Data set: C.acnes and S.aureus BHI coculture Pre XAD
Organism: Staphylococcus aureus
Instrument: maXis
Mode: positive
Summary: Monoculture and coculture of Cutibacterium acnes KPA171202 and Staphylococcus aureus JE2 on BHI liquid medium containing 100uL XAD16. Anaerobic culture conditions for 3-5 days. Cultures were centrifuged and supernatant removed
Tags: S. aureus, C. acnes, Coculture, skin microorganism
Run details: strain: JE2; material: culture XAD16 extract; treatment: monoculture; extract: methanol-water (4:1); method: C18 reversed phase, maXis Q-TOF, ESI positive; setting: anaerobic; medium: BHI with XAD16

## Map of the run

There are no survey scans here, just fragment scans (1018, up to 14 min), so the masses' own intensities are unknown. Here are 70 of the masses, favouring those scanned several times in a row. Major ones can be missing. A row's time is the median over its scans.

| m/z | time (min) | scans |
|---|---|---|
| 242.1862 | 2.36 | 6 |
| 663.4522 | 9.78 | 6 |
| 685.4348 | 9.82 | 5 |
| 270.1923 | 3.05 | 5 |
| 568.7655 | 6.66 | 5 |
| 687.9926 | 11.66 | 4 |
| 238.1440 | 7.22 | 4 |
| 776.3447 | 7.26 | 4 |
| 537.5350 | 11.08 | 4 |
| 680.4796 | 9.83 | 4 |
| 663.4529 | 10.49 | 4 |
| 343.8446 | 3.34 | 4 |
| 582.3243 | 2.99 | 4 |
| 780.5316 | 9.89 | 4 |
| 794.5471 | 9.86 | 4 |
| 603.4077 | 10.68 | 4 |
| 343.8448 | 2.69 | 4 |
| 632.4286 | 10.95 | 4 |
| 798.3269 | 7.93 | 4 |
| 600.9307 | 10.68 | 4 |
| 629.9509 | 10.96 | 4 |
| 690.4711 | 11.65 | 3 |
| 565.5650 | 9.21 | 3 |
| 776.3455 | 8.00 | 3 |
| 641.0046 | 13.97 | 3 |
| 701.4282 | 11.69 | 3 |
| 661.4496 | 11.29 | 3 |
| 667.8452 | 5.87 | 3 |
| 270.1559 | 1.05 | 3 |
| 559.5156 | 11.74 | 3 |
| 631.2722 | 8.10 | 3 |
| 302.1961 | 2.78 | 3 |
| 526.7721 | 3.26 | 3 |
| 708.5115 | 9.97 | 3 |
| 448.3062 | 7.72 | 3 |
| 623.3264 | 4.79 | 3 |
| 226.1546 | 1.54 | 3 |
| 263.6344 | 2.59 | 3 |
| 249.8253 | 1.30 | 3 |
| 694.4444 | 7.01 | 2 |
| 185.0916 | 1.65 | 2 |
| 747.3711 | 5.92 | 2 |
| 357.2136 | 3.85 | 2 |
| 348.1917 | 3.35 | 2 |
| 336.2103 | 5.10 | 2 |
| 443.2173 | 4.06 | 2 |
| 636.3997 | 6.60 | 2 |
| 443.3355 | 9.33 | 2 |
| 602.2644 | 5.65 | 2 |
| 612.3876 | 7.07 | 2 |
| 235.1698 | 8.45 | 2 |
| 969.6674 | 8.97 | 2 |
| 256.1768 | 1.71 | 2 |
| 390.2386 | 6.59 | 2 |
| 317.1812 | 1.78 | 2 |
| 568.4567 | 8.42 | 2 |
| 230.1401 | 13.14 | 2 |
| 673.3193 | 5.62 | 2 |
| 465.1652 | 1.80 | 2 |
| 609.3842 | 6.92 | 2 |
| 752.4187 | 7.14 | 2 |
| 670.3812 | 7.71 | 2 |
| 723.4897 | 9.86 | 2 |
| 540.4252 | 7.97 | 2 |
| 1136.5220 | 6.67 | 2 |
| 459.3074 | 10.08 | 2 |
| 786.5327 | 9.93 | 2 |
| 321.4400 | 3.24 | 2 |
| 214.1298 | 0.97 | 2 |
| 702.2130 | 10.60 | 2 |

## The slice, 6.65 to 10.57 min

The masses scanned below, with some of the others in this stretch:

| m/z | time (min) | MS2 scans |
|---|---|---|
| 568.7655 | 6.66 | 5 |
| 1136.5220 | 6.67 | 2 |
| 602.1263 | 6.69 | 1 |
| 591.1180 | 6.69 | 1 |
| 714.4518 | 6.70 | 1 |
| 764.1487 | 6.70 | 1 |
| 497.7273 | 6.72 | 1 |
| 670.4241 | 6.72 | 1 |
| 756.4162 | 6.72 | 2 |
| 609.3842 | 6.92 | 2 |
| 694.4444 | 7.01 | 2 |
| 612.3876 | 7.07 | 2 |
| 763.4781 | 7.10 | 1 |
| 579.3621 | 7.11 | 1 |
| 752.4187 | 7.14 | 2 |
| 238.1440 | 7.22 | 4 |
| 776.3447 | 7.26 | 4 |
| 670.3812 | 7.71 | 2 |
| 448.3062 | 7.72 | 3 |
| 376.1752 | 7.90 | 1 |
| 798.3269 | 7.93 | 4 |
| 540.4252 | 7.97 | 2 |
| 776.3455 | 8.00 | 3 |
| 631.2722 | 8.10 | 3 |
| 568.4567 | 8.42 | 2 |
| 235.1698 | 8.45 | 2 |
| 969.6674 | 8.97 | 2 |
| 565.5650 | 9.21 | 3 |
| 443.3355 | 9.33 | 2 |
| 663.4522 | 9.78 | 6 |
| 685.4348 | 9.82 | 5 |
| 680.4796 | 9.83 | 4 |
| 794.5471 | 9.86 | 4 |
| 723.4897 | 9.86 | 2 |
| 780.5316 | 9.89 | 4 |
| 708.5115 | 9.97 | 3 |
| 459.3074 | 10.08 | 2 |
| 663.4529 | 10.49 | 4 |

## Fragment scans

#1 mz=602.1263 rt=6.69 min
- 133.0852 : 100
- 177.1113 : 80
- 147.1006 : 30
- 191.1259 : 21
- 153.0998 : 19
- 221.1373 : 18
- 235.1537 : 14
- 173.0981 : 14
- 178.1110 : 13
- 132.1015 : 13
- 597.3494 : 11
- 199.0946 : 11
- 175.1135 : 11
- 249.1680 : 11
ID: Fragments with one fitting formula: 132.1015 C6H14NO2+.

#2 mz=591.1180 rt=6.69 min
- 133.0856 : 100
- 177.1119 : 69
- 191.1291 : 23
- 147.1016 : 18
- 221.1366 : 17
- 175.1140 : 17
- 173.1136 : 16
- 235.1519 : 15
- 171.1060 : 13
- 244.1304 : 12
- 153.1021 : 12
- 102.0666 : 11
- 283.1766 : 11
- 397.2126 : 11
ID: Fragments with one fitting formula: 153.1021 C8H13N2O+, 147.1016 C7H15O3+, 133.0856 C6H13O3+. Commonly read as 133.0856 (polyethylene glycol unit), though other structures fit.

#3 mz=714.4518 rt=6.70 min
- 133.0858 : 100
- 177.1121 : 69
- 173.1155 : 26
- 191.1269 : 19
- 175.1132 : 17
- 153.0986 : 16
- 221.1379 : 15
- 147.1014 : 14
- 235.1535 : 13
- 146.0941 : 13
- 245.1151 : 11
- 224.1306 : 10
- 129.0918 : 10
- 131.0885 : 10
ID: Fragments with one fitting formula: 147.1014 C7H15O3+, 133.0858 C6H13O3+. Commonly read as 133.0858 (polyethylene glycol unit), though other structures fit.

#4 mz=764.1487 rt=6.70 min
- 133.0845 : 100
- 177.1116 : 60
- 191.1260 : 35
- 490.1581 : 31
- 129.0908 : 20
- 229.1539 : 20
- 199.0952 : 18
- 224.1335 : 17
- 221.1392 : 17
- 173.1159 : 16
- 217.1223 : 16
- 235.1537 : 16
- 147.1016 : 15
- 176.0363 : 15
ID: Fragments with one fitting formula: 147.1016 C7H15O3+, 129.0908 C7H13O2+.

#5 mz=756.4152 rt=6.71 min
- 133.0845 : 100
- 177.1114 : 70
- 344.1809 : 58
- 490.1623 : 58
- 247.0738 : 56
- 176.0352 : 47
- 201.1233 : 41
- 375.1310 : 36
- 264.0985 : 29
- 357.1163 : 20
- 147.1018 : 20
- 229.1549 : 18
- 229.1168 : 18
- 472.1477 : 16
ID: Fragments with one fitting formula: 147.1018 C7H15O3+.

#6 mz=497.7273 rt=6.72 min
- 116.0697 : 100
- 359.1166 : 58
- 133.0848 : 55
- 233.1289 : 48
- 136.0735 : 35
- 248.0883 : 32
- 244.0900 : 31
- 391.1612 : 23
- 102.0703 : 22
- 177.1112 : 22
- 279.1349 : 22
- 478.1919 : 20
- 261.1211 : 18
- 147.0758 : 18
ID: Fragments with one fitting formula: 147.0758 C5H11N2O3+, 116.0697 C5H10NO2+.

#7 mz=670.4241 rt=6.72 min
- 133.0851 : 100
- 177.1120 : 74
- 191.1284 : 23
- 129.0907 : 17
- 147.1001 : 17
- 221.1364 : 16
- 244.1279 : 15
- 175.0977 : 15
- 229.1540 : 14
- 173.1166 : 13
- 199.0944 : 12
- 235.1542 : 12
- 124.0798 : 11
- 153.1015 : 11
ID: Fragments with one fitting formula: 129.0907 C7H13O2+.

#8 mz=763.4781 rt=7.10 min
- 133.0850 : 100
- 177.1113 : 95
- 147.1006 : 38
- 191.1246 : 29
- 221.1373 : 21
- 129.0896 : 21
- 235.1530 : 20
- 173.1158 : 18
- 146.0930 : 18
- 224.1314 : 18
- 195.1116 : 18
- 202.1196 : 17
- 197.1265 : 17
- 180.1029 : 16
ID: No confident match or formula.

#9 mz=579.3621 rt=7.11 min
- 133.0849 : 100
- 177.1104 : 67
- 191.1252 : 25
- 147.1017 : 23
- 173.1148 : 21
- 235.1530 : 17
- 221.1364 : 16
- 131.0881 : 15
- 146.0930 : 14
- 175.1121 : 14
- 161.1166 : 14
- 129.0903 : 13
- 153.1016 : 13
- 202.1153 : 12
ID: Fragments with one fitting formula: 147.1017 C7H15O3+.

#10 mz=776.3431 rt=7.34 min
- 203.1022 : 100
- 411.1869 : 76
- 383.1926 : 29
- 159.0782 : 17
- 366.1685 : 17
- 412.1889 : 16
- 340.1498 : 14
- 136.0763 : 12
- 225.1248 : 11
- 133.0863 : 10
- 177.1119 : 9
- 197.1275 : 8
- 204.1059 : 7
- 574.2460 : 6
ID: Ion C35H50N7O13+, likely [M+H]+ of C35H49N7O13; structure open. Class: Polypeptides.
Structure candidates for C35H49N7O13 [M+H]+, most likely first: CC(C)CC(NC(=O)C1CCC(=O)N1)C(=O)NC(CC(=O)O)C(=O)NC(C)C(=O)NC(Cc1ccc(O)cc1)C(=O)N1CCCC1C(=O)NC(CO)C(=O)O (in silico) (0.10); none of these (0.90)
Peaks: 383.1926 C17H27N4O6+; 366.1685 C22H24NO4+; 225.1248 C14H15N3+•; 203.1022 C8H15N2O4+; 197.1275 C10H17N2O2+; 177.1119 C8H17O4+; 159.0782 C9H9N3+•; 136.0763 C8H10NO+; 133.0863 C6H13O3+

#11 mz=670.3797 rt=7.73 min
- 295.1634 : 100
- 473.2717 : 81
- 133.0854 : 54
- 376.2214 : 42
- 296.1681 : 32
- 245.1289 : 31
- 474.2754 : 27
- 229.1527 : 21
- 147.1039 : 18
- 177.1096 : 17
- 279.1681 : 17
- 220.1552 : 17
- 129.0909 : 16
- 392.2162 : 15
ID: Ion C35H52N5O8+, likely [M+H]+ of C35H51N5O8; structure open. Class: Polypeptides.
Peaks: 392.2162 C20H30N3O5+; 376.2214 C20H30N3O4+; 245.1289 C14H17N2O2+; 220.1552 C11H18N5+; 147.1039 C10H13N+•; 129.0909 C7H13O2+

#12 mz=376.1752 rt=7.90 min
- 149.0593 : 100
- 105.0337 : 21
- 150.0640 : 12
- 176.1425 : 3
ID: Best structure, with high confidence: Triethylene glycol dibenzoate, O=C(OCCOCCOCCOC(=O)c1ccccc1)c1ccccc1 (C20H22O6, [M+NH4]+). Class: Benzene and substituted derivatives.
Structure candidates for C20H22O6 [M+NH4]+, most likely first: Triethylene glycol dibenzoate, O=C(OCCOCCOCCOC(=O)c1ccccc1)c1ccccc1 (0.97); none of these (0.03)
Peaks: 149.0593 C9H9O2+ (piece *CCOC(=O)c1ccccc1); 105.0337 C7H5O+ benzoyl

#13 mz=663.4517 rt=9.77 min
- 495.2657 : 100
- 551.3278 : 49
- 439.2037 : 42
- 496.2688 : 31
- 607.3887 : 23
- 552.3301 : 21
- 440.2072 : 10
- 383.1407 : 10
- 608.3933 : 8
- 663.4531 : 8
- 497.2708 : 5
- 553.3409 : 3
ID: Level 2: Tris(2,4-di-tert-butylphenyl)phosphate | C42H63O4P | [M+H]+ | CC(C)(C)c1ccc(OP(=O)(Oc2ccc(C(C)(C)C)cc2C(C)(C)C)Oc2ccc(C(C)(C)C)cc2C(C)(C)C)c(C(C)(C)C)c1. Compound class: Organic phosphoric acids and derivatives.
Peaks: 663.4531 C42H64O4P+ (precursor); 607.3887 C38H56O4P+ loss of C4H8; 551.3278 C34H48O4P+; 495.2657 C30H40O4P+; 439.2037 C26H32O4P+; 383.1407 C22H24O4P+

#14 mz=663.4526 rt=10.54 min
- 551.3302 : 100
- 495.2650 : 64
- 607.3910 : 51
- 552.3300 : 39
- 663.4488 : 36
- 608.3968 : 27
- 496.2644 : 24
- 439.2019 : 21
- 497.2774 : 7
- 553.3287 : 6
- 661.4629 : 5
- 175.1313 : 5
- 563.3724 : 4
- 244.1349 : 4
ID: Putatively Tris(2,4-di-tert-butylphenyl)phosphate (C42H63O4P, [M+H]+): O(c1ccc(C(C)(C)C)cc1C(C)(C)C)P(=O)(Oc1ccc(C(C)(C)C)cc1C(C)(C)C)Oc1ccc(C(C)(C)C)cc1C(C)(C)C. Belongs to Organic phosphoric acids and derivatives.
Peaks: 663.4488 C42H64O4P+ (precursor); 608.3968 C38H57O4P+•; 607.3910 C38H56O4P+ loss of C4H8; 495.2650 C30H40O4P+; 439.2019 C26H32O4P+

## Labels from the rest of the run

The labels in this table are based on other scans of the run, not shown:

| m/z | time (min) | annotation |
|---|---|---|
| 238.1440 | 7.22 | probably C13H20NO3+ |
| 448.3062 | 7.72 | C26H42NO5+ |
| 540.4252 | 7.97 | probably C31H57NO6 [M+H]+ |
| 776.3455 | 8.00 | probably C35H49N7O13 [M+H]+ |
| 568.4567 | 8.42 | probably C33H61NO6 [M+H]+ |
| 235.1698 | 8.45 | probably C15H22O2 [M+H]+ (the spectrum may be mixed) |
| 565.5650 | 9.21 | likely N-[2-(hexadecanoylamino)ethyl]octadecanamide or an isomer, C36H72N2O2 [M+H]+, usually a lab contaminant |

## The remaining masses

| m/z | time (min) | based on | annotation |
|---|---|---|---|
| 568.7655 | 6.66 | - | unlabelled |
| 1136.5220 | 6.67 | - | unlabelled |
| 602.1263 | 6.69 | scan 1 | unlabelled |
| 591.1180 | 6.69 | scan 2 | unlabelled |
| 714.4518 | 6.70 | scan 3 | unlabelled |
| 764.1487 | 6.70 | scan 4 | unlabelled |
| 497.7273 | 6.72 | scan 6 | unlabelled |
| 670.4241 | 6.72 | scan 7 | unlabelled |
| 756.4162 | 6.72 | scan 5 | unlabelled |
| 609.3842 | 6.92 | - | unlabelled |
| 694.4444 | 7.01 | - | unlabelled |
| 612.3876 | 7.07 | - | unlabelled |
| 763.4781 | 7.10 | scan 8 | unlabelled |
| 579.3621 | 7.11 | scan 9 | unlabelled |
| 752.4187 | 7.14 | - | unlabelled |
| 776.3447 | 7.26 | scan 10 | probably C35H49N7O13 [M+H]+ |
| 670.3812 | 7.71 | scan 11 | probably C35H51N5O8 [M+H]+ |
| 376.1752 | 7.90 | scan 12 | Triethylene glycol dibenzoate, C20H22O6 [M+NH4]+, usually a lab contaminant |
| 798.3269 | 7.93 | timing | probably [M+Na]+ of the molecule that gives 776.3455 (C35H49N7O13) |
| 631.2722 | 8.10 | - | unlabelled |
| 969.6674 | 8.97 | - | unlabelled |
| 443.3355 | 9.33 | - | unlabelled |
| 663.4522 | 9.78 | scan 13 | putatively Tris(2,4-di-tert-butylphenyl)phosphate, C42H63O4P [M+H]+, usually a lab contaminant |
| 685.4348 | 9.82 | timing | probably [M+Na]+ of the molecule that gives 663.4522 (putatively Tris(2,4-di-tert-butylphenyl)phosphate), usually a lab contaminant |
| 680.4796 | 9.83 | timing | probably [M+NH4]+ of the molecule that gives 663.4522 (putatively Tris(2,4-di-tert-butylphenyl)phosphate), usually a lab contaminant |
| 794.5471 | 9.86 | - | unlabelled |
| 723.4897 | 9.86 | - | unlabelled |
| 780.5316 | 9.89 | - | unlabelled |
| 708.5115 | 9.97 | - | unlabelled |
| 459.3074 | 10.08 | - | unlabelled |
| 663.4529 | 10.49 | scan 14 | putatively Tris(2,4-di-tert-butylphenyl)phosphate, C42H63O4P [M+H]+, usually a lab contaminant |

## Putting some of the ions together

- At 8.00 min, 2 masses probably come from one molecule, C35H49N7O13: 776.3455 [M+H]+ and 798.3269 [M+Na]+.
- At 9.78 min, 3 masses probably come from one molecule, putatively Tris(2,4-di-tert-butylphenyl)phosphate (C42H63O4P), usually a lab contaminant: 663.4522 [M+H]+, 685.4348 [M+Na]+ and 680.4796 [M+NH4]+.